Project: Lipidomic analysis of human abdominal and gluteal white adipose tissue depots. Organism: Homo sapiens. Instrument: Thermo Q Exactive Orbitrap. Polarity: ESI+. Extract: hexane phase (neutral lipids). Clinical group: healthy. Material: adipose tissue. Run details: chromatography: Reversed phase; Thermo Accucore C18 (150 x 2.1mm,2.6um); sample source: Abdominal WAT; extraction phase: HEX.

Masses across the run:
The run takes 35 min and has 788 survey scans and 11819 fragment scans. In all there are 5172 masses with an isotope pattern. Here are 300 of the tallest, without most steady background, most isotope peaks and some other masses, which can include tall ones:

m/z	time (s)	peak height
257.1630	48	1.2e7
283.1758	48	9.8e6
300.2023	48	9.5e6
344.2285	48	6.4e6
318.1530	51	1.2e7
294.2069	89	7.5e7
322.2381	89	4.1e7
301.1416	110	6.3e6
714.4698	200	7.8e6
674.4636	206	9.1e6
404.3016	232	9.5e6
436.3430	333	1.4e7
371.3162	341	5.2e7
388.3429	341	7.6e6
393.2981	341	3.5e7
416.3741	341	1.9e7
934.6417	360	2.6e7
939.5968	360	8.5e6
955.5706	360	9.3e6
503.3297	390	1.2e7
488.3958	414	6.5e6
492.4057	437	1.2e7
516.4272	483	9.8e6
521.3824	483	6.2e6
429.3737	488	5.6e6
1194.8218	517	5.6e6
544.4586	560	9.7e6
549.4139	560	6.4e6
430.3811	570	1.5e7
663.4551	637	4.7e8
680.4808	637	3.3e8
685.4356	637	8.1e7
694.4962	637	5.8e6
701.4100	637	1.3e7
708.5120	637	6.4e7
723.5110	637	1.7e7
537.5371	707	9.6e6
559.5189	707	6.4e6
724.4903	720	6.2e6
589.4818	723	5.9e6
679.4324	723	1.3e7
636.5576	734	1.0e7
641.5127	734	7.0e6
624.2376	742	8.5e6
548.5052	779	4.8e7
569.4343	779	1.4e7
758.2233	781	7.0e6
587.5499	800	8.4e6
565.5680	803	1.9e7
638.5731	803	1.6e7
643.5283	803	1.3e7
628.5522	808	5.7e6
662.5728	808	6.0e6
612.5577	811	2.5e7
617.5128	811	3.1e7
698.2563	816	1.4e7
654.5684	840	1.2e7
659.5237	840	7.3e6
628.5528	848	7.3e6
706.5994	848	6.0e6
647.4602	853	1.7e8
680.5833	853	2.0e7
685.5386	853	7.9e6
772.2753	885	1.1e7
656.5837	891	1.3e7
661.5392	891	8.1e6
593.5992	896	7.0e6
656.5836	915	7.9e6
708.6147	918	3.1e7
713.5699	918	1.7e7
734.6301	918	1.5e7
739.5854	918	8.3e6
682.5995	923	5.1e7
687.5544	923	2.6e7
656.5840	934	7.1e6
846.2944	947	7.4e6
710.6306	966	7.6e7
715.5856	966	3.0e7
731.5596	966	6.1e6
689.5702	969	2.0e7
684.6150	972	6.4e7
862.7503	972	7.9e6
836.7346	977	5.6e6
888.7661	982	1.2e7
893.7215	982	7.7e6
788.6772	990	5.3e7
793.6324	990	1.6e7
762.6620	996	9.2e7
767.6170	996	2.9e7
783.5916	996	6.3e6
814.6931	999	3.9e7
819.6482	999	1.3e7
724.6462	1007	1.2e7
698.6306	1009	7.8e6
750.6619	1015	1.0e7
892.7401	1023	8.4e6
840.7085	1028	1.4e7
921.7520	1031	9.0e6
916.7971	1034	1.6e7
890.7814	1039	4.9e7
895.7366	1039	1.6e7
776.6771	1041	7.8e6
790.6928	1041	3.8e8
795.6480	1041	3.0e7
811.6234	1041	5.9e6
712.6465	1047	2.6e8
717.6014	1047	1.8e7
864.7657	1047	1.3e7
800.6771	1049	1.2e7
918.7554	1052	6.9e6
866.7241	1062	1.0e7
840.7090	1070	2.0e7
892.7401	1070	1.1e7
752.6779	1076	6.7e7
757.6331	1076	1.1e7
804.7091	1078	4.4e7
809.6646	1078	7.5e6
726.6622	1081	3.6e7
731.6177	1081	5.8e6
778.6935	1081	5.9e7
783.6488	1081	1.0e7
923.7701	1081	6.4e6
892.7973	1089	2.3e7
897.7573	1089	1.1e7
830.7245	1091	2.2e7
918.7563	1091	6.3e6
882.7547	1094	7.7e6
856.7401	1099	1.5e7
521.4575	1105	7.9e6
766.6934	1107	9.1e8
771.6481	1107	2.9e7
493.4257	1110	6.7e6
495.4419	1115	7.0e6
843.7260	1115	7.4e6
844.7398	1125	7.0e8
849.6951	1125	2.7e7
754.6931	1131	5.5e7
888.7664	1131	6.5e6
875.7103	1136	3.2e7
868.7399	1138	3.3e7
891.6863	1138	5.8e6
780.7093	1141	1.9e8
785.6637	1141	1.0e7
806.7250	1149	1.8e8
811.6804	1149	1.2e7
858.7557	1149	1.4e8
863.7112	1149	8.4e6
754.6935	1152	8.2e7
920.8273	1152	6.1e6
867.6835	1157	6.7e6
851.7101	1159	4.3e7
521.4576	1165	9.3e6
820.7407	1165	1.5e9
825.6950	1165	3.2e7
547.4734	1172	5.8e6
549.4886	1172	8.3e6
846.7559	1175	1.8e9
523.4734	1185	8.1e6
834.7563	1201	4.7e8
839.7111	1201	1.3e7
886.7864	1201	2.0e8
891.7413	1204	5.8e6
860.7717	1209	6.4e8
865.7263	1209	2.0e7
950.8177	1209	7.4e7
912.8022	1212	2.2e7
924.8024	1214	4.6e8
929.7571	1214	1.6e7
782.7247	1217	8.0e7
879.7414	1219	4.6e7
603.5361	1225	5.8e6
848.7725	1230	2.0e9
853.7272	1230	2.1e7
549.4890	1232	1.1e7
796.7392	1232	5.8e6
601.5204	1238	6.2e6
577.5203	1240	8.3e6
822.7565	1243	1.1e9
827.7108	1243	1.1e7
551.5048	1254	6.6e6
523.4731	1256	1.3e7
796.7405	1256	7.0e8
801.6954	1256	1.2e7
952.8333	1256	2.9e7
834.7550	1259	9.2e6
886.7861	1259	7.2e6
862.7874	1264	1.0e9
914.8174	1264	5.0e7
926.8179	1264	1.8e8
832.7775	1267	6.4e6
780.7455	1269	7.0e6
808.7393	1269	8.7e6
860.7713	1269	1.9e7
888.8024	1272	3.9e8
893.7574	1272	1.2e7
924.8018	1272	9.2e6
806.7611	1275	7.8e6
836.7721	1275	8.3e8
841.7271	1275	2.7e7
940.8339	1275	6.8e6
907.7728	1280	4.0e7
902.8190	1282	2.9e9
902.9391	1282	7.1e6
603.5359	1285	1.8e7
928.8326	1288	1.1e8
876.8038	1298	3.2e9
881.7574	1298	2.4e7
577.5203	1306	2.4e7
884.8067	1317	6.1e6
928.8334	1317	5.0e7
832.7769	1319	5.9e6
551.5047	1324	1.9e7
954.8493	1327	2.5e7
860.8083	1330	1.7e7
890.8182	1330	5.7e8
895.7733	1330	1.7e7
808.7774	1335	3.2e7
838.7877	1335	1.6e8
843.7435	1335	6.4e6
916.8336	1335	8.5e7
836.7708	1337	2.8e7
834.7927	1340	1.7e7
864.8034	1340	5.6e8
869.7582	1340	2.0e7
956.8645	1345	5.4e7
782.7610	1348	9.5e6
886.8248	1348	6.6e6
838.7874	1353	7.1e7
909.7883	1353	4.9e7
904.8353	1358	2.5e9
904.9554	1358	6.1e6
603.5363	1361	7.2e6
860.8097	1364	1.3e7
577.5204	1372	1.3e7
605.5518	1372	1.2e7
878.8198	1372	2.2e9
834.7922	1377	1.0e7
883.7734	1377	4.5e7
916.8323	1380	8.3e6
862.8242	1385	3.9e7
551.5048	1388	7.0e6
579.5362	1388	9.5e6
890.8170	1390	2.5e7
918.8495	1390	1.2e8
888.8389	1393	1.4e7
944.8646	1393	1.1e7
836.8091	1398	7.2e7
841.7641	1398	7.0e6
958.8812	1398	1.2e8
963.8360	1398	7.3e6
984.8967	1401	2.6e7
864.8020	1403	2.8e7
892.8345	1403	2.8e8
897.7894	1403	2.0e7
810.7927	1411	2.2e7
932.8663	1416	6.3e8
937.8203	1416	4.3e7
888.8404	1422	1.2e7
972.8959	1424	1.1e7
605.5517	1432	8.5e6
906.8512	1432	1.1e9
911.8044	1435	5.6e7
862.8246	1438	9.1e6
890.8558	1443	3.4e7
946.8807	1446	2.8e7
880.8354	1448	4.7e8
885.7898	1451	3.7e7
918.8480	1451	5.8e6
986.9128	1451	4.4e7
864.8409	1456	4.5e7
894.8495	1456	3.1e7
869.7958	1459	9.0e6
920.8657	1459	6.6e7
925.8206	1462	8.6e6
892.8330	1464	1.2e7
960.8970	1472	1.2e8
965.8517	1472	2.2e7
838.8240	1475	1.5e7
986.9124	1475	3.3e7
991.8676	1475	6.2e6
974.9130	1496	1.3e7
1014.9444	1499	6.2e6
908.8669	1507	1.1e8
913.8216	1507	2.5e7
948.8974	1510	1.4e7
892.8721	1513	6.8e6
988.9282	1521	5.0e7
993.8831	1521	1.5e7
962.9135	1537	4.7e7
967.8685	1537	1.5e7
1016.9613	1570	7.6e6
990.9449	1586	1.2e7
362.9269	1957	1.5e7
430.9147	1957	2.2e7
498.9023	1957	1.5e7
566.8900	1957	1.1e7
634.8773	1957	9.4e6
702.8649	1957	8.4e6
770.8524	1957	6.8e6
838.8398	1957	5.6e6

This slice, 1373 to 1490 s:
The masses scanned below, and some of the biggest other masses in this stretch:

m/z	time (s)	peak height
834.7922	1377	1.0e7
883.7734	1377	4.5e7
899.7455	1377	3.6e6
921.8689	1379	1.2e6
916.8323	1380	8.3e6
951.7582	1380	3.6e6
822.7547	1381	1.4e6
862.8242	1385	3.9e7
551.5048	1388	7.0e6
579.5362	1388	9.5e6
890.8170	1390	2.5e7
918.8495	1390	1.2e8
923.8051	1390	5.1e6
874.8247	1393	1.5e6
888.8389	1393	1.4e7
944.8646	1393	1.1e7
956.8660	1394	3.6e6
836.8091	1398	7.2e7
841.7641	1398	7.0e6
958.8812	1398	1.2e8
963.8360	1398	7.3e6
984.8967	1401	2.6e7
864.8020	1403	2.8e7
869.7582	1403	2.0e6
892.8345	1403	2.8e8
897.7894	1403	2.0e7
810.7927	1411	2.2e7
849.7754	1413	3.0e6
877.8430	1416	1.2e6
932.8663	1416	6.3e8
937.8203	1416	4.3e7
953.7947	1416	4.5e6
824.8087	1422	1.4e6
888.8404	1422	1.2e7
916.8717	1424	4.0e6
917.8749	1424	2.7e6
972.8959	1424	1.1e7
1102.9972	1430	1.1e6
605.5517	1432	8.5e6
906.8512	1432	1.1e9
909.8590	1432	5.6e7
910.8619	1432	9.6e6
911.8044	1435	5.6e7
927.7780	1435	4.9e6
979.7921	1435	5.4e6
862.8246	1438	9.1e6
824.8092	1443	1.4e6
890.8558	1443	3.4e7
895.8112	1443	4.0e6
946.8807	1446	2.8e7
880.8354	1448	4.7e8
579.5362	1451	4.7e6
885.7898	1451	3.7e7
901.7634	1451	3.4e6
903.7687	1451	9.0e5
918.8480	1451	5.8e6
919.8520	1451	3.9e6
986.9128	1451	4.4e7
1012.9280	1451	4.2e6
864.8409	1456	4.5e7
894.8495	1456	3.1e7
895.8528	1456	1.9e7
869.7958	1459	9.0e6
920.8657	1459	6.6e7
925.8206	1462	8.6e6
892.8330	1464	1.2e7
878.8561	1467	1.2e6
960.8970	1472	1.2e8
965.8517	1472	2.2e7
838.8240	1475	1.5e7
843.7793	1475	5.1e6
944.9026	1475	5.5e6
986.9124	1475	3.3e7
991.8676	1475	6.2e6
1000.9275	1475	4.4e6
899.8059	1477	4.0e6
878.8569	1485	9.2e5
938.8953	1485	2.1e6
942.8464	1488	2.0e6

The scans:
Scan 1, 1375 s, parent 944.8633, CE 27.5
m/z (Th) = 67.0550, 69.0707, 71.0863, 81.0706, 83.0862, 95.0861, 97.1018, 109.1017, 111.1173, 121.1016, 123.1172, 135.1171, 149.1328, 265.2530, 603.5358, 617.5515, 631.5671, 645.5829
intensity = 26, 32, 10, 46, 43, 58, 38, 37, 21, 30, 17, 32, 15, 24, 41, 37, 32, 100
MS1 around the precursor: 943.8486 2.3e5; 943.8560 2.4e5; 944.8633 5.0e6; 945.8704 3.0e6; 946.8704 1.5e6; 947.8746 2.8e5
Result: [M+NH4]+ of TG 57:3, C60H110O6 (rule-based lipid annotation).
Annotated peaks:
- m/z 67.0550 C5H7+
- m/z 69.0707 C5H9+
- m/z 71.0863 C5H11+
- m/z 81.0706 C6H9+
- m/z 83.0862 C6H11+
- m/z 95.0861 C7H11+
- m/z 97.1018 C7H13+
- m/z 109.1017 C8H13+
- m/z 111.1173 C8H15+
- m/z 265.2530 C18H33O+
- m/z 603.5358 C39H71O4+
- m/z 617.5515 C40H73O4+
- m/z 631.5671 C41H75O4+
- m/z 645.5829 C42H77O4+

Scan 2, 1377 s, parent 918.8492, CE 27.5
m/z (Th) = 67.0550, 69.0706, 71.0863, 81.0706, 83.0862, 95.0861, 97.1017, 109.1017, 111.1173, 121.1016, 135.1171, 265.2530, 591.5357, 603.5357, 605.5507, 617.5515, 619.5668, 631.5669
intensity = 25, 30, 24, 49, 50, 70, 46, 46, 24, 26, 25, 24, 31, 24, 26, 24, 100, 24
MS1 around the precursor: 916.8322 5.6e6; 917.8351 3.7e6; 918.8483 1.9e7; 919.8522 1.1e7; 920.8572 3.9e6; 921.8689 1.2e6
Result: Lipid: TG 55:2 (C58H108O6, [M+NH4]+).
Annotated peaks:
- m/z 67.0550 C5H7+
- m/z 69.0706 C5H9+
- m/z 71.0863 C5H11+
- m/z 81.0706 C6H9+
- m/z 83.0862 C6H11+
- m/z 95.0861 C7H11+
- m/z 97.1017 C7H13+
- m/z 109.1017 C8H13+
- m/z 111.1173 C8H15+
- m/z 265.2530 C18H33O+
- m/z 591.5357 C38H71O4+
- m/z 603.5357 C39H71O4+
- m/z 617.5515 C40H73O4+
- m/z 619.5668 C40H75O4+
- m/z 631.5669 C41H75O4+

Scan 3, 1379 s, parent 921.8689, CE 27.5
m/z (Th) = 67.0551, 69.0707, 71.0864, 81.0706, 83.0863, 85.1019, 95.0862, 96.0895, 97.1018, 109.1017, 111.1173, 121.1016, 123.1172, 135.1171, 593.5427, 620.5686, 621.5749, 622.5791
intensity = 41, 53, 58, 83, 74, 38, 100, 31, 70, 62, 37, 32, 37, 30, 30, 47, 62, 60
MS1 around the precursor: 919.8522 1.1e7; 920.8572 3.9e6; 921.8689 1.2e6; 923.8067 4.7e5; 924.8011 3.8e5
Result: By mass alone: 111.1173 C8H15+, 109.1017 C8H13+, 97.1018 C7H13+, 95.0862 C7H11+, 85.1019 C6H13+, 83.0863 C6H11+, 81.0706 C6H9+, 71.0864 C5H11+, 69.0707 C5H9+, 67.0551 C5H7+.

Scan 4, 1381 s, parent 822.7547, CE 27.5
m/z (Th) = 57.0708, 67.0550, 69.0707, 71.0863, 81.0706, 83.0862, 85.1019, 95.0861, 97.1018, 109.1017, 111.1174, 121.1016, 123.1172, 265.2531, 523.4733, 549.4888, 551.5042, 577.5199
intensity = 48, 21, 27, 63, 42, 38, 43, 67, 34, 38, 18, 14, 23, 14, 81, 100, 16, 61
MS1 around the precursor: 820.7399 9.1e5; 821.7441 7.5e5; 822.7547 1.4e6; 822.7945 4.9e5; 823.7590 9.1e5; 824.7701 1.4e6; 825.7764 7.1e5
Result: [M+NH4]+ of TG 48:1, C51H96O6 (rule-based lipid annotation).
Annotated peaks:
- m/z 57.0708 C4H9+
- m/z 67.0550 C5H7+
- m/z 69.0707 C5H9+
- m/z 71.0863 C5H11+
- m/z 81.0706 C6H9+
- m/z 83.0862 C6H11+
- m/z 85.1019 C6H13+
- m/z 95.0861 C7H11+
- m/z 97.1018 C7H13+
- m/z 109.1017 C8H13+
- m/z 111.1174 C8H15+
- m/z 265.2531 C18H33O+
- m/z 523.4733 C33H63O4+
- m/z 549.4888 C35H65O4+
- m/z 551.5042 C35H67O4+
- m/z 577.5199 C37H69O4+

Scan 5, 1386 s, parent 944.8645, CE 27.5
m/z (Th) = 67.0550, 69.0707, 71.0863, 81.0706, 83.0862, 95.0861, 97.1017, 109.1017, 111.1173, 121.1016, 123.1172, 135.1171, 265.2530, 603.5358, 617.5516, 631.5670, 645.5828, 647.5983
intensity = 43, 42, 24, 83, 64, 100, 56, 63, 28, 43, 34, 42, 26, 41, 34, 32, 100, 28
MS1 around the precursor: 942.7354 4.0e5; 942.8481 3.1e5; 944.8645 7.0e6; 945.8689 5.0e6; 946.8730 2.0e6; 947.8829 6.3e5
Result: Lipid: TG 57:3 (C60H110O6, [M+NH4]+).
Annotated peaks:
- m/z 67.0550 C5H7+
- m/z 69.0707 C5H9+
- m/z 71.0863 C5H11+
- m/z 81.0706 C6H9+
- m/z 83.0862 C6H11+
- m/z 95.0861 C7H11+
- m/z 97.1017 C7H13+
- m/z 109.1017 C8H13+
- m/z 111.1173 C8H15+
- m/z 265.2530 C18H33O+
- m/z 603.5358 C39H71O4+
- m/z 617.5516 C40H73O4+
- m/z 631.5670 C41H75O4+
- m/z 645.5828 C42H77O4+
- m/z 647.5983 C42H79O4+

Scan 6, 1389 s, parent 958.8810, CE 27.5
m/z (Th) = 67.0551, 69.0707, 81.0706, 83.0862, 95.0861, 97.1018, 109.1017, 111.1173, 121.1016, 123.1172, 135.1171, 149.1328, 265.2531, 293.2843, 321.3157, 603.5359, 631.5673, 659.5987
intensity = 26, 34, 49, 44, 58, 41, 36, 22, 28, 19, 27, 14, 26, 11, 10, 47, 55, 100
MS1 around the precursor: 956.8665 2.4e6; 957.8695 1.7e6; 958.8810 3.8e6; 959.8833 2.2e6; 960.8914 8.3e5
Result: triacylglycerol; TG 58:3; C61H112O6; [M+NH4]+.
Annotated peaks:
- m/z 67.0551 C5H7+
- m/z 69.0707 C5H9+
- m/z 81.0706 C6H9+
- m/z 83.0862 C6H11+
- m/z 95.0861 C7H11+
- m/z 97.1018 C7H13+
- m/z 109.1017 C8H13+
- m/z 111.1173 C8H15+
- m/z 265.2531 C18H33O+
- m/z 293.2843 C20H37O+
- m/z 321.3157 C22H41O+
- m/z 603.5359 C39H71O4+
- m/z 631.5673 C41H75O4+
- m/z 659.5987 C43H79O4+

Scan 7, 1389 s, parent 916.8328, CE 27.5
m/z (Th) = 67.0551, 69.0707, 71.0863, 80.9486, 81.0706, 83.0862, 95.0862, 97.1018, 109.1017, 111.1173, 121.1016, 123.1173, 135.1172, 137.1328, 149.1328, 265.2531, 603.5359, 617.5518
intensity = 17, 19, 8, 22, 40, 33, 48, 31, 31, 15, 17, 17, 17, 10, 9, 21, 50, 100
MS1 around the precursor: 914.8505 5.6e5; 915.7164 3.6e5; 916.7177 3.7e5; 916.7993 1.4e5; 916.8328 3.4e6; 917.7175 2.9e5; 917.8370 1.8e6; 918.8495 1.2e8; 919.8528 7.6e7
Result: Lipid: TG 55:3 (C58H106O6, [M+NH4]+).
Annotated peaks:
- m/z 67.0551 C5H7+
- m/z 69.0707 C5H9+
- m/z 71.0863 C5H11+
- m/z 81.0706 C6H9+
- m/z 83.0862 C6H11+
- m/z 95.0862 C7H11+
- m/z 97.1018 C7H13+
- m/z 109.1017 C8H13+
- m/z 111.1173 C8H15+
- m/z 265.2531 C18H33O+
- m/z 603.5359 C39H71O4+
- m/z 617.5518 C40H73O4+

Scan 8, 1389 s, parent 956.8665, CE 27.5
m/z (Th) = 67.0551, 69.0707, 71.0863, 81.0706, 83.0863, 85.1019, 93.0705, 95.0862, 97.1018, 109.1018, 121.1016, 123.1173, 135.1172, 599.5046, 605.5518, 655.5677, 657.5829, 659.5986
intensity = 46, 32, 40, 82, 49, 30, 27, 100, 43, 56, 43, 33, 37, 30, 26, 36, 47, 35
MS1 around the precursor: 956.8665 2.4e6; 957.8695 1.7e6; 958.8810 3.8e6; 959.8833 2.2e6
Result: [M+NH4]+ of TG 58:4, C61H110O6 (rule-based lipid annotation). Only the total of carbons and double bonds is known.
Annotated peaks:
- m/z 67.0551 C5H7+
- m/z 69.0707 C5H9+
- m/z 71.0863 C5H11+
- m/z 81.0706 C6H9+
- m/z 83.0863 C6H11+
- m/z 85.1019 C6H13+
- m/z 93.0705 C7H9+
- m/z 95.0862 C7H11+
- m/z 97.1018 C7H13+
- m/z 109.1018 C8H13+
- m/z 599.5046 C39H67O4+
- m/z 605.5518 C39H73O4+
- m/z 655.5677 C43H75O4+
- m/z 657.5829 C43H77O4+
- m/z 659.5986 C43H79O4+

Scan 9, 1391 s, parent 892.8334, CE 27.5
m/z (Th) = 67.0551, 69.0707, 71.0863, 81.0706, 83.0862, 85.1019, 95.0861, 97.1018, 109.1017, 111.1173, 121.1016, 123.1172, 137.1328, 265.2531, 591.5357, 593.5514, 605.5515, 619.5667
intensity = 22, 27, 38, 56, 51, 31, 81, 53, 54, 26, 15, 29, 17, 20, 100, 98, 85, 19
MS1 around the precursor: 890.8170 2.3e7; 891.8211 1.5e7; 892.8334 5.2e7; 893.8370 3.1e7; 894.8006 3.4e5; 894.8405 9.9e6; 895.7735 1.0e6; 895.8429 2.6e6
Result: triacylglycerol; TG 53:1; C56H106O6; [M+NH4]+.
Annotated peaks:
- m/z 67.0551 C5H7+
- m/z 69.0707 C5H9+
- m/z 71.0863 C5H11+
- m/z 81.0706 C6H9+
- m/z 83.0862 C6H11+
- m/z 85.1019 C6H13+
- m/z 95.0861 C7H11+
- m/z 97.1018 C7H13+
- m/z 109.1017 C8H13+
- m/z 111.1173 C8H15+
- m/z 265.2531 C18H33O+
- m/z 591.5357 C38H71O4+
- m/z 593.5514 C38H73O4+
- m/z 605.5515 C39H73O4+

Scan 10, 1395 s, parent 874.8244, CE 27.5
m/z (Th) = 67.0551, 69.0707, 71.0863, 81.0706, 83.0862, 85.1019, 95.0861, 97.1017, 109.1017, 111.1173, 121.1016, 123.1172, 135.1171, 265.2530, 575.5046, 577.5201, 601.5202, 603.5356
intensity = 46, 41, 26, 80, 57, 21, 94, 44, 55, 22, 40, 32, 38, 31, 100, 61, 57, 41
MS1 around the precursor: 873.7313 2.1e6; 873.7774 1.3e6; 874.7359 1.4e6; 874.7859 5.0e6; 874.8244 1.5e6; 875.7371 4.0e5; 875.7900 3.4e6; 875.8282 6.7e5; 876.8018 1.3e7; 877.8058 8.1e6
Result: Ion formula probably C56H108NO5+. This ion alone may not settle the call. Estimated probability 0.73. The spectrum may be mixed.
Annotated peaks:
- m/z 67.0551 C5H7+
- m/z 69.0707 C5H9+
- m/z 71.0863 C5H11+
- m/z 81.0706 C6H9+
- m/z 83.0862 C6H11+
- m/z 85.1019 C6H13+
- m/z 95.0861 C7H11+
- m/z 97.1017 C7H13+
- m/z 109.1017 C8H13+
- m/z 111.1173 C8H15+
- m/z 265.2530 C18H33O+
- m/z 575.5046 C37H67O4+
- m/z 577.5201 C37H69O4+
- m/z 603.5356 C39H71O4+

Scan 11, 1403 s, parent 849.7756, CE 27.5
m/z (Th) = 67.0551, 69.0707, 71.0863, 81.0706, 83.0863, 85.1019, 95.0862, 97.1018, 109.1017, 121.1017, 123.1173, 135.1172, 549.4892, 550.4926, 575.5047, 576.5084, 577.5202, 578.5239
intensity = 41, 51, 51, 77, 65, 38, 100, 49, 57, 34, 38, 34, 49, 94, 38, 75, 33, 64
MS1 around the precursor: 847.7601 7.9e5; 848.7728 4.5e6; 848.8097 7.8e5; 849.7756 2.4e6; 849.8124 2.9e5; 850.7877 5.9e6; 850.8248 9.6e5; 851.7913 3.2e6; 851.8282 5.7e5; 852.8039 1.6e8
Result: Ion formula probably C53H102NO6+.

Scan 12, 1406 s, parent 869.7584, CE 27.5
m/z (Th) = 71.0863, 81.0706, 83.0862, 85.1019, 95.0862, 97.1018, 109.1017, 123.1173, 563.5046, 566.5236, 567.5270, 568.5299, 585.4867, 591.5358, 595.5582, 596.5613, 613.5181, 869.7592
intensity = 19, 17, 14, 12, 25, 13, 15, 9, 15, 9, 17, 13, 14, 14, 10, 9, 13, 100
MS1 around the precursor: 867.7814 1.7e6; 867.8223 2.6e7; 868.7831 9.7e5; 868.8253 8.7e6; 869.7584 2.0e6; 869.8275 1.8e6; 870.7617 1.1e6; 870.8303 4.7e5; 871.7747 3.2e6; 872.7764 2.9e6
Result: Ion formula probably C54H102NaO6+.
Annotated peaks:
- m/z 71.0863 C5H11+
- m/z 81.0706 C6H9+
- m/z 83.0862 C6H11+
- m/z 85.1019 C6H13+
- m/z 95.0862 C7H11+
- m/z 97.1018 C7H13+
- m/z 109.1017 C8H13+
- m/z 585.4867 C36H66NaO4+
- m/z 613.5181 C38H70NaO4+
- m/z 869.7592 C54H102NaO6+ (precursor)

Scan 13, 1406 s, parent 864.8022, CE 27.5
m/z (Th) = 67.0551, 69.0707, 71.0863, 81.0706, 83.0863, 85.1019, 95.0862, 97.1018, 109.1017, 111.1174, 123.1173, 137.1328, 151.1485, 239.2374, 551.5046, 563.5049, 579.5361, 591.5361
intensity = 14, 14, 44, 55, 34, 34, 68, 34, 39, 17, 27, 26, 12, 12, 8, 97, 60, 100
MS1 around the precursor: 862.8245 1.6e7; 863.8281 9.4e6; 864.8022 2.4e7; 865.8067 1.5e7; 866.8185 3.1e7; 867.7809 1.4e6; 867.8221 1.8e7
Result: Lipid: TG 51:1 (C54H102O6, [M+NH4]+).
Annotated peaks:
- m/z 67.0551 C5H7+
- m/z 69.0707 C5H9+
- m/z 71.0863 C5H11+
- m/z 81.0706 C6H9+
- m/z 83.0863 C6H11+
- m/z 85.1019 C6H13+
- m/z 95.0862 C7H11+
- m/z 97.1018 C7H13+
- m/z 109.1017 C8H13+
- m/z 111.1174 C8H15+
- m/z 151.1485 C11H19+
- m/z 239.2374 C16H31O+
- m/z 551.5046 C35H67O4+
- m/z 563.5049 C36H67O4+
- m/z 579.5361 C37H71O4+
- m/z 591.5361 C38H71O4+

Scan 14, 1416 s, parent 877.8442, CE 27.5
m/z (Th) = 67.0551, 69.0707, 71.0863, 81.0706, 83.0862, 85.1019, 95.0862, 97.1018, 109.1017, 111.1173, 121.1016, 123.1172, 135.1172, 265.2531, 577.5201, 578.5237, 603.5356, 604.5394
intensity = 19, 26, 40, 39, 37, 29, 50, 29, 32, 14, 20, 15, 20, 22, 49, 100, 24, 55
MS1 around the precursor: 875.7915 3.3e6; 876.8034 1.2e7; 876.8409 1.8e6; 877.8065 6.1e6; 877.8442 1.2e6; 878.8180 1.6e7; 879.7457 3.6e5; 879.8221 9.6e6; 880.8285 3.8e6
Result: Ion formula probably C56H110NO5+. The selected precursor is its M+1 isotope peak. Estimated probability 0.90. The spectrum may be mixed.

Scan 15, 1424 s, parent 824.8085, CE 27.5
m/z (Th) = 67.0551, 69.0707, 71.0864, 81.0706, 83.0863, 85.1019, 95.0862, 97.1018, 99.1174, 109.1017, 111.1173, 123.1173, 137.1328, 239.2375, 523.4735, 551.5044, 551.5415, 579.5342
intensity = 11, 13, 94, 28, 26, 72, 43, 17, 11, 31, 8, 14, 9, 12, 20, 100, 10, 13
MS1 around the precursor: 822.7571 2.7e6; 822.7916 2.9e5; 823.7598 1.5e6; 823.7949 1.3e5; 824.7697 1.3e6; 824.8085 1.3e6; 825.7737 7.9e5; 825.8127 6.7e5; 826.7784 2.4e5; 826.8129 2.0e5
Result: Ion formula probably C52H106NO5+. Estimated probability 0.75. The spectrum may be mixed.
Annotated peaks:
- m/z 67.0551 C5H7+
- m/z 69.0707 C5H9+
- m/z 71.0864 C5H11+
- m/z 81.0706 C6H9+
- m/z 83.0863 C6H11+
- m/z 85.1019 C6H13+
- m/z 95.0862 C7H11+
- m/z 97.1018 C7H13+
- m/z 99.1174 C7H15+
- m/z 109.1017 C8H13+
- m/z 111.1173 C8H15+
- m/z 239.2375 C16H31O+
- m/z 551.5415 C36H71O3+

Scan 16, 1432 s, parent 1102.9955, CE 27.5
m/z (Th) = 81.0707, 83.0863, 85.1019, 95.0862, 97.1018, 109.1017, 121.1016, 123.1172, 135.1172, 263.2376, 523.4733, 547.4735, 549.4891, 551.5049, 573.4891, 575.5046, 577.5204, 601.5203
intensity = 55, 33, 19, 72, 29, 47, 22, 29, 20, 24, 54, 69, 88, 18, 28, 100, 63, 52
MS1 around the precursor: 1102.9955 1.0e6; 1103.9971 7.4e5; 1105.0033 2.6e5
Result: By mass alone: 109.1017 C8H13+, 97.1018 C7H13+, 95.0862 C7H11+, 85.1019 C6H13+, 83.0863 C6H11+, 81.0707 C6H9+.

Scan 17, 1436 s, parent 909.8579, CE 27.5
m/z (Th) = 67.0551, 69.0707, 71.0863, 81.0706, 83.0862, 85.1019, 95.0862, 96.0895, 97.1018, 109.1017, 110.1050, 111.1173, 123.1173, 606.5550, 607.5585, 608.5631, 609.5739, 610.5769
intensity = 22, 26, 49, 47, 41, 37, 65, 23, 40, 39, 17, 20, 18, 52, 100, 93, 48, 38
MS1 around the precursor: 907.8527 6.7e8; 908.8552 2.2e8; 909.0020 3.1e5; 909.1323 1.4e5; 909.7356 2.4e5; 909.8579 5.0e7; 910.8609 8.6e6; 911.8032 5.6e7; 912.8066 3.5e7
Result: Ion formula probably C56H113N2O6+. This ion alone may not settle the call. Estimated probability 0.69.
Annotated peaks:
- m/z 67.0551 C5H7+
- m/z 69.0707 C5H9+
- m/z 71.0863 C5H11+
- m/z 81.0706 C6H9+
- m/z 83.0862 C6H11+
- m/z 85.1019 C6H13+
- m/z 95.0862 C7H11+
- m/z 97.1018 C7H13+
- m/z 109.1017 C8H13+
- m/z 111.1173 C8H15+
- m/z 608.5631 C38H74NO4+

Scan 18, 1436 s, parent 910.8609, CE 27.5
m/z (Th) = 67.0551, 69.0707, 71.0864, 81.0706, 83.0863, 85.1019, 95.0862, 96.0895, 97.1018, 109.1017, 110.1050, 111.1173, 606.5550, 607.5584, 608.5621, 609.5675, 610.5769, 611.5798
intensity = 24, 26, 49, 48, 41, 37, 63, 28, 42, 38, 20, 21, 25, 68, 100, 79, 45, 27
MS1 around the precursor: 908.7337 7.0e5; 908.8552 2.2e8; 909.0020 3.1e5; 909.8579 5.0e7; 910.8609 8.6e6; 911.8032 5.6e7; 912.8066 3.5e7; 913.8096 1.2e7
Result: By mass alone: 111.1173 C8H15+, 109.1017 C8H13+, 97.1018 C7H13+, 95.0862 C7H11+, 85.1019 C6H13+, 83.0863 C6H11+, 81.0706 C6H9+, 71.0864 C5H11+, 69.0707 C5H9+, 67.0551 C5H7+.

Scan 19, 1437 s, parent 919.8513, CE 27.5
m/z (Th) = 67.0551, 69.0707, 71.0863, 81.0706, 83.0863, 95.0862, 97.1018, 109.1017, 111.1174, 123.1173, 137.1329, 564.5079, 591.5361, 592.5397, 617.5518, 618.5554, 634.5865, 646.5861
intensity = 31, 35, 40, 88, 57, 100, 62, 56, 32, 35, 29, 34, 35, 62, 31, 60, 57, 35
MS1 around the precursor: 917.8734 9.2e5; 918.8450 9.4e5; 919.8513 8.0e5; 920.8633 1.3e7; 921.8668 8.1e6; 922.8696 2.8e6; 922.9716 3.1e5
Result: Ion formula probably C58H112NO6+.

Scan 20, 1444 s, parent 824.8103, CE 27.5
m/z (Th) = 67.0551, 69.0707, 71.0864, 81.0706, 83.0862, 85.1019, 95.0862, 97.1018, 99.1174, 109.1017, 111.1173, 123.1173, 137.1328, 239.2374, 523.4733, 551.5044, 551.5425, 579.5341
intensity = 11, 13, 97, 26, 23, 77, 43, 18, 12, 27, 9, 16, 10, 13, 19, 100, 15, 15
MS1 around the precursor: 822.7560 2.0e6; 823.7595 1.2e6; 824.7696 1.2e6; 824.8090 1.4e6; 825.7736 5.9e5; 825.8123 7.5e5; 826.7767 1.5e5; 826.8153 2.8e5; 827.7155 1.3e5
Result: Ion formula probably C52H106NO5+. Estimated probability 0.75.
Annotated peaks:
- m/z 67.0551 C5H7+
- m/z 69.0707 C5H9+
- m/z 71.0864 C5H11+
- m/z 81.0706 C6H9+
- m/z 83.0862 C6H11+
- m/z 85.1019 C6H13+
- m/z 95.0862 C7H11+
- m/z 97.1018 C7H13+
- m/z 99.1174 C7H15+
- m/z 109.1017 C8H13+
- m/z 111.1173 C8H15+
- m/z 239.2374 C16H31O+
- m/z 551.5425 C36H71O3+

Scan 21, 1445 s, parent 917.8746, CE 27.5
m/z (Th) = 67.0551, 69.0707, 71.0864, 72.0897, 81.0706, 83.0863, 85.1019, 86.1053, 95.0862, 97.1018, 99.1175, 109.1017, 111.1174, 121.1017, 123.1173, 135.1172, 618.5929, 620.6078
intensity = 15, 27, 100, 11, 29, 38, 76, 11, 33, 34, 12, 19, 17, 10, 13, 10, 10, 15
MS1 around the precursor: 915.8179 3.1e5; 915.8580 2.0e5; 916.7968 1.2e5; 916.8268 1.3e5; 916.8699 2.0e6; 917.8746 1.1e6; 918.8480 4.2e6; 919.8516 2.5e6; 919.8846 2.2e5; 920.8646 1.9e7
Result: Ion formula probably C59H114NO5+.

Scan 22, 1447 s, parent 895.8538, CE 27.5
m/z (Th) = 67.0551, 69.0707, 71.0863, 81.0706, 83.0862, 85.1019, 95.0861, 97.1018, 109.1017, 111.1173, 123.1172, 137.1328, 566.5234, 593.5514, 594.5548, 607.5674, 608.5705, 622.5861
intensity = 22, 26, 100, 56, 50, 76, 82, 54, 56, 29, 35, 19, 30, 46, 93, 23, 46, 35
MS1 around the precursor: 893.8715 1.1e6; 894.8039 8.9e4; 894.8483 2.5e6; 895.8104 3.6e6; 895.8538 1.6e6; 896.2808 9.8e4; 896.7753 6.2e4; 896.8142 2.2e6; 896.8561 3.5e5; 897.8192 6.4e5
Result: Ion formula probably C56H112NO6+. The spectrum may be mixed.

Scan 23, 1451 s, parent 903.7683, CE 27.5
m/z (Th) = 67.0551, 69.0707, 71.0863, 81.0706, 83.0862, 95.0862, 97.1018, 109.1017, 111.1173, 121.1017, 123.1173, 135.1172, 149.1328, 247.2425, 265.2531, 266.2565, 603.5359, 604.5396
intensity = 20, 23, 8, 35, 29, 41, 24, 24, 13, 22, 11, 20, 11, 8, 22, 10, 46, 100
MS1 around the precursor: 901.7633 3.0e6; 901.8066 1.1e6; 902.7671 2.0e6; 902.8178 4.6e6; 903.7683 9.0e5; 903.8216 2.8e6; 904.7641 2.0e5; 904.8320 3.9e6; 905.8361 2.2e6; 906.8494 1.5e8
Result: By mass alone: 111.1173 C8H15+, 109.1017 C8H13+, 97.1018 C7H13+, 95.0862 C7H11+, 83.0862 C6H11+, 81.0706 C6H9+, 71.0863 C5H11+, 69.0707 C5H9+, 67.0551 C5H7+. The spectrum may be mixed.

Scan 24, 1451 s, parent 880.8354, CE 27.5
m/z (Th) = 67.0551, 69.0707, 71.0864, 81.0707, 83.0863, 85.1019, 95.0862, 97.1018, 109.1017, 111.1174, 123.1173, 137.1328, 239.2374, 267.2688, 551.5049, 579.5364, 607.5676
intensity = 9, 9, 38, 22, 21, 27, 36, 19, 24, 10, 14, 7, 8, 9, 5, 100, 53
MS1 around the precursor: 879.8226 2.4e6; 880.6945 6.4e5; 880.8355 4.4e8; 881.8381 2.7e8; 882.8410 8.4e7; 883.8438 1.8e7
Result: triacylglycerol; TG 52:0; C55H106O6; [M+NH4]+.
Annotated peaks:
- m/z 67.0551 C5H7+
- m/z 69.0707 C5H9+
- m/z 71.0864 C5H11+
- m/z 81.0707 C6H9+
- m/z 83.0863 C6H11+
- m/z 85.1019 C6H13+
- m/z 95.0862 C7H11+
- m/z 97.1018 C7H13+
- m/z 109.1017 C8H13+
- m/z 111.1174 C8H15+
- m/z 239.2374 C16H31O+
- m/z 267.2688 C18H35O+
- m/z 551.5049 C35H67O4+
- m/z 579.5364 C37H71O4+
- m/z 607.5676 C39H75O4+

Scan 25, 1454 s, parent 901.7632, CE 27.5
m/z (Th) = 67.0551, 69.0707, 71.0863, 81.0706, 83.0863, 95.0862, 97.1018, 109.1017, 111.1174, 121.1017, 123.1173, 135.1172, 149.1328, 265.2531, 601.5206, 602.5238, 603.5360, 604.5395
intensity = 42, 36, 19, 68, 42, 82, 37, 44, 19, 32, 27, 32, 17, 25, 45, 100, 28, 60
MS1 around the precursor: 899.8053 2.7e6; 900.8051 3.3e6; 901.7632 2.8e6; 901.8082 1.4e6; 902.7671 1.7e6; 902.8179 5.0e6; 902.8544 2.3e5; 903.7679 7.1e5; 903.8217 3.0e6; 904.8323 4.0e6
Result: Appears at about the same time as scan 24, and together they fit one molecule, C55H106O6, as [M+NH4]+ there and [M+K]+ here. That would make the ion C55H106KO6+.
Annotated peaks:
- m/z 67.0551 C5H7+
- m/z 69.0707 C5H9+
- m/z 71.0863 C5H11+
- m/z 81.0706 C6H9+
- m/z 83.0863 C6H11+
- m/z 95.0862 C7H11+
- m/z 97.1018 C7H13+
- m/z 109.1017 C8H13+
- m/z 111.1174 C8H15+
- m/z 265.2531 C18H33O+
- m/z 603.5360 C39H71O4+

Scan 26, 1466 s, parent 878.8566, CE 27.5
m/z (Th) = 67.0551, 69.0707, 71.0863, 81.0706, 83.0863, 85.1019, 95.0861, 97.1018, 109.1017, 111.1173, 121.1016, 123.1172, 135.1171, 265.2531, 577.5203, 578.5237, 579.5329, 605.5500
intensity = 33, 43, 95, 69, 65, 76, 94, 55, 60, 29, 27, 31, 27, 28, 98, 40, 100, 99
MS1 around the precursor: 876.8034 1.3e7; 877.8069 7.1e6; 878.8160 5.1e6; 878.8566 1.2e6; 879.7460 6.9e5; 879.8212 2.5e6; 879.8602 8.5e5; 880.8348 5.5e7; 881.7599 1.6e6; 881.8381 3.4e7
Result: By mass alone: 111.1173 C8H15+, 109.1017 C8H13+, 97.1018 C7H13+, 95.0861 C7H11+, 85.1019 C6H13+, 83.0863 C6H11+, 81.0706 C6H9+, 71.0863 C5H11+, 69.0707 C5H9+, 67.0551 C5H7+. The spectrum may be mixed.

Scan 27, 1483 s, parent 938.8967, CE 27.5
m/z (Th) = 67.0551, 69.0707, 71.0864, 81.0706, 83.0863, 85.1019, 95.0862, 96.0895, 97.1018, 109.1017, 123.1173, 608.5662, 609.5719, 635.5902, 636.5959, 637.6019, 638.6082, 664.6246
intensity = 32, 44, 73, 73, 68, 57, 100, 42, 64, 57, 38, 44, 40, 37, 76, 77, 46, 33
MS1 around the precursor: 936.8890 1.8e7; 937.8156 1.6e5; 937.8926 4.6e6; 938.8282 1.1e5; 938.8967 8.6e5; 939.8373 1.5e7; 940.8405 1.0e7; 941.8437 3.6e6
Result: By mass alone: 109.1017 C8H13+, 97.1018 C7H13+, 95.0862 C7H11+, 85.1019 C6H13+, 83.0863 C6H11+, 81.0706 C6H9+, 71.0864 C5H11+, 69.0707 C5H9+, 67.0551 C5H7+.

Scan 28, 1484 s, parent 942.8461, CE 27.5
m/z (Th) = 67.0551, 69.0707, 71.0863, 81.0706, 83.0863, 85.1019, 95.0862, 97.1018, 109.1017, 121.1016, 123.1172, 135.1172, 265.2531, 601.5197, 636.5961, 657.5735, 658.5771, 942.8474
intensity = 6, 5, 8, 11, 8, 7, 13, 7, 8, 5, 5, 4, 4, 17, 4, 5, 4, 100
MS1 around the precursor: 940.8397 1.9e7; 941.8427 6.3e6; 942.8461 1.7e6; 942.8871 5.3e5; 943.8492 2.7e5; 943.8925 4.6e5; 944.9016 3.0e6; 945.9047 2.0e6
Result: Ion formula probably C58H113NNaO6+. This ion alone may not settle the call. Estimated probability 0.89.
Annotated peaks:
- m/z 67.0551 C5H7+
- m/z 69.0707 C5H9+
- m/z 71.0863 C5H11+
- m/z 81.0706 C6H9+
- m/z 83.0863 C6H11+
- m/z 85.1019 C6H13+
- m/z 95.0862 C7H11+
- m/z 97.1018 C7H13+
- m/z 109.1017 C8H13+
- m/z 265.2531 C18H33O+
- m/z 601.5197 C37H70NaO4+
- m/z 636.5961 C40H78NO4+
- m/z 658.5771 C40H77NNaO4+
- m/z 942.8474 C58H113NNaO6+ (precursor)

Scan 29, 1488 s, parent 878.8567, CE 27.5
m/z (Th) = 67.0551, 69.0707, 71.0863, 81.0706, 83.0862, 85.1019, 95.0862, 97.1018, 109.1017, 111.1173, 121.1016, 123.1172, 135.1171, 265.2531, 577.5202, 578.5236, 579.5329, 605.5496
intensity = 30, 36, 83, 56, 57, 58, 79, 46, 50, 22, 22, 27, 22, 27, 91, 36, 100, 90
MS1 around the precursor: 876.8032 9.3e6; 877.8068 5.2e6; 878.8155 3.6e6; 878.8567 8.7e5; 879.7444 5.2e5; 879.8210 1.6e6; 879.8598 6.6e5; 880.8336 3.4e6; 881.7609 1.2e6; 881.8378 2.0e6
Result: By mass alone: 111.1173 C8H15+, 109.1017 C8H13+, 97.1018 C7H13+, 95.0862 C7H11+, 85.1019 C6H13+, 83.0862 C6H11+, 81.0706 C6H9+, 71.0863 C5H11+, 69.0707 C5H9+, 67.0551 C5H7+. The spectrum may be mixed.

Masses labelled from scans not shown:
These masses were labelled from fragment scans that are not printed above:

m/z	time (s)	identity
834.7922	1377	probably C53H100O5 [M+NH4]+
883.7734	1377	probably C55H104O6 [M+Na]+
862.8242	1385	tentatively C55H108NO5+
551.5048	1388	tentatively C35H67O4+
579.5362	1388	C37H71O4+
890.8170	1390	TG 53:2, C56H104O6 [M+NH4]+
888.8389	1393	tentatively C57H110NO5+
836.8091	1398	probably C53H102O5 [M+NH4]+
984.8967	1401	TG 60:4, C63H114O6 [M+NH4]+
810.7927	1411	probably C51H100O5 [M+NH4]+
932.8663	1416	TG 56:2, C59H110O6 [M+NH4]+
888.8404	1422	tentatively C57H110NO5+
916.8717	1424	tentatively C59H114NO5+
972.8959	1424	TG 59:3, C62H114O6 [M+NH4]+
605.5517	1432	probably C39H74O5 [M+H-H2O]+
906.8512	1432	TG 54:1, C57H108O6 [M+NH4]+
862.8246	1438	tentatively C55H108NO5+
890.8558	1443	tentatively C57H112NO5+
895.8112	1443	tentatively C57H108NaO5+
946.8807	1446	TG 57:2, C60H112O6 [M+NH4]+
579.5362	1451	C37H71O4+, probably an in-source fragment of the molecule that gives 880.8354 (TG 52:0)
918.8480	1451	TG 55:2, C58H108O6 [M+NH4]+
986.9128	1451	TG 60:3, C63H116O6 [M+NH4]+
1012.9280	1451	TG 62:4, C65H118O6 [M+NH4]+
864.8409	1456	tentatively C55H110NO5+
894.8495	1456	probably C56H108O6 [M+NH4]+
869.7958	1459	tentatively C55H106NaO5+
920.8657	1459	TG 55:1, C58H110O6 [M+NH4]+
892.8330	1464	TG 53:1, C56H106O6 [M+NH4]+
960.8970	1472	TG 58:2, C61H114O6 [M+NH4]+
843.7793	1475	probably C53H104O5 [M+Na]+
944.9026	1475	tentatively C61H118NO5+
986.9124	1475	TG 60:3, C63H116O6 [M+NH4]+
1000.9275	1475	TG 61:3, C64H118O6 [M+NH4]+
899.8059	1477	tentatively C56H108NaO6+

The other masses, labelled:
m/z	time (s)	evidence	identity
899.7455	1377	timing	probably [M+K]+ of the molecule that gives 883.7734 (C55H104O6)
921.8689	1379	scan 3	no label
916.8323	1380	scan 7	TG 55:3, C58H106O6 [M+NH4]+
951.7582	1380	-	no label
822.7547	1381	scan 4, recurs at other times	TG 48:1, C51H96O6 [M+NH4]+ (perhaps background, or a peak's tail)
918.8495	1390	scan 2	TG 55:2, C58H108O6 [M+NH4]+
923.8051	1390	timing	probably [M+Na]+ of the molecule that gives 918.8495 (TG 55:2)
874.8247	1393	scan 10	tentatively C56H108NO5+ (the spectrum may be mixed)
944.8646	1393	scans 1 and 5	TG 57:3, C60H110O6 [M+NH4]+
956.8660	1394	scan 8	TG 58:4, C61H110O6 [M+NH4]+
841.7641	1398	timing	probably [M+Na]+ of the molecule that gives 836.8091 (C53H102O5)
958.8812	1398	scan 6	TG 58:3, C61H112O6 [M+NH4]+
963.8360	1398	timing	probably [M+Na]+ of the molecule that gives 958.8812 (TG 58:3)
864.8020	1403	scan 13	TG 51:1, C54H102O6 [M+NH4]+
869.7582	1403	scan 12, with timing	probably [M+Na]+ of the molecule that gives 864.8020 (TG 51:1)
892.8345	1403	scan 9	TG 53:1, C56H106O6 [M+NH4]+
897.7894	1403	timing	probably [M+Na]+ of the molecule that gives 892.8345 (TG 53:1)
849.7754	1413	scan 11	perhaps an isotope peak of C53H102NO6+
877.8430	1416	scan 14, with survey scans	probably an isotope peak of 876.8399
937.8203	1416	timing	probably [M+Na]+ of the molecule that gives 932.8663 (TG 56:2)
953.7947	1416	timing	probably [M+K]+ of the molecule that gives 932.8663 (TG 56:2)
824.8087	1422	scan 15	tentatively C52H106NO5+ (the spectrum may be mixed)
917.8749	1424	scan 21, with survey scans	probably an isotope peak of 916.8717
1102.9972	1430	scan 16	no label
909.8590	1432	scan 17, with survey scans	probably an isotope peak of 906.8512, and not the ion that its scan alone suggests
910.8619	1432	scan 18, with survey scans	probably an isotope peak of 906.8512
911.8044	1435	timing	probably [M+Na]+ of the molecule that gives 906.8512 (TG 54:1)
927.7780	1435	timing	probably [M+K]+ of the molecule that gives 906.8512 (TG 54:1)
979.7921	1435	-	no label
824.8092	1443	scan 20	tentatively C52H106NO5+
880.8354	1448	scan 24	TG 52:0, C55H106O6 [M+NH4]+
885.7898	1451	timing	probably [M+Na]+ of the molecule that gives 880.8354 (TG 52:0)
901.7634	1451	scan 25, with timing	probably [M+K]+ of the molecule that gives 880.8354 (TG 52:0)
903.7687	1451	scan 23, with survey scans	probably an isotope peak of 901.7634
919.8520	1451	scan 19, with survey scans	probably an isotope peak of 918.8480
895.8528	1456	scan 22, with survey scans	probably an isotope peak of 894.8495
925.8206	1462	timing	probably [M+Na]+ of the molecule that gives 920.8657 (TG 55:1)
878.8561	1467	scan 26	no label
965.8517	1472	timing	probably [M+Na]+ of the molecule that gives 960.8970 (TG 58:2)
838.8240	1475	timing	probably [M+NH4]+ of the molecule that gives 843.7793 (C53H104O5)
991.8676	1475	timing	probably [M+Na]+ of the molecule that gives 986.9124 (TG 60:3)
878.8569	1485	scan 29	no label
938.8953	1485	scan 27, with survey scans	probably an isotope peak of 934.8824
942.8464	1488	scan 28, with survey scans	probably an isotope peak of 939.8368, and not the ion that its scan alone suggests

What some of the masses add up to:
- At 1377 s, 2 masses probably come from one molecule, C55H104O6: 883.7734 [M+Na]+ and 899.7455 [M+K]+.
- At 1390 s, 2 masses probably come from one molecule, TG 55:2 (C58H108O6): 918.8495 [M+NH4]+ and 923.8051 [M+Na]+.
- At 1398 s, 2 masses probably come from one molecule, TG 58:3 (C61H112O6): 958.8812 [M+NH4]+ and 963.8360 [M+Na]+.
- At 1398 s, 2 masses probably come from one molecule, C53H102O5: 836.8091 [M+NH4]+ and 841.7641 [M+Na]+.
- At 1403 s, 2 masses probably come from one molecule, TG 53:1 (C56H106O6): 892.8345 [M+NH4]+ and 897.7894 [M+Na]+.
- At 1403 s, 2 masses probably come from one molecule, TG 51:1 (C54H102O6): 864.8020 [M+NH4]+ and 869.7582 [M+Na]+.
- At 1416 s, 3 masses probably come from one molecule, TG 56:2 (C59H110O6): 932.8663 [M+NH4]+, 937.8203 [M+Na]+ and 953.7947 [M+K]+.
- At 1432 s, 3 masses probably come from one molecule, TG 54:1 (C57H108O6): 906.8512 [M+NH4]+, 911.8044 [M+Na]+ and 927.7780 [M+K]+.
- At 1448 s, 4 masses probably come from one molecule, TG 52:0 (C55H106O6): 880.8354 [M+NH4]+, 885.7898 [M+Na]+, 901.7634 [M+K]+ and 579.5362 fragment.
- At 1459 s, 2 masses probably come from one molecule, TG 55:1 (C58H110O6): 920.8657 [M+NH4]+ and 925.8206 [M+Na]+.
- At 1472 s, 2 masses probably come from one molecule, TG 58:2 (C61H114O6): 960.8970 [M+NH4]+ and 965.8517 [M+Na]+.
- At 1475 s, 2 masses probably come from one molecule, TG 60:3 (C63H116O6): 986.9124 [M+NH4]+ and 991.8676 [M+Na]+.
- At 1475 s, 2 masses probably come from one molecule, C53H104O5: 843.7793 [M+Na]+ and 838.8240 [M+NH4]+.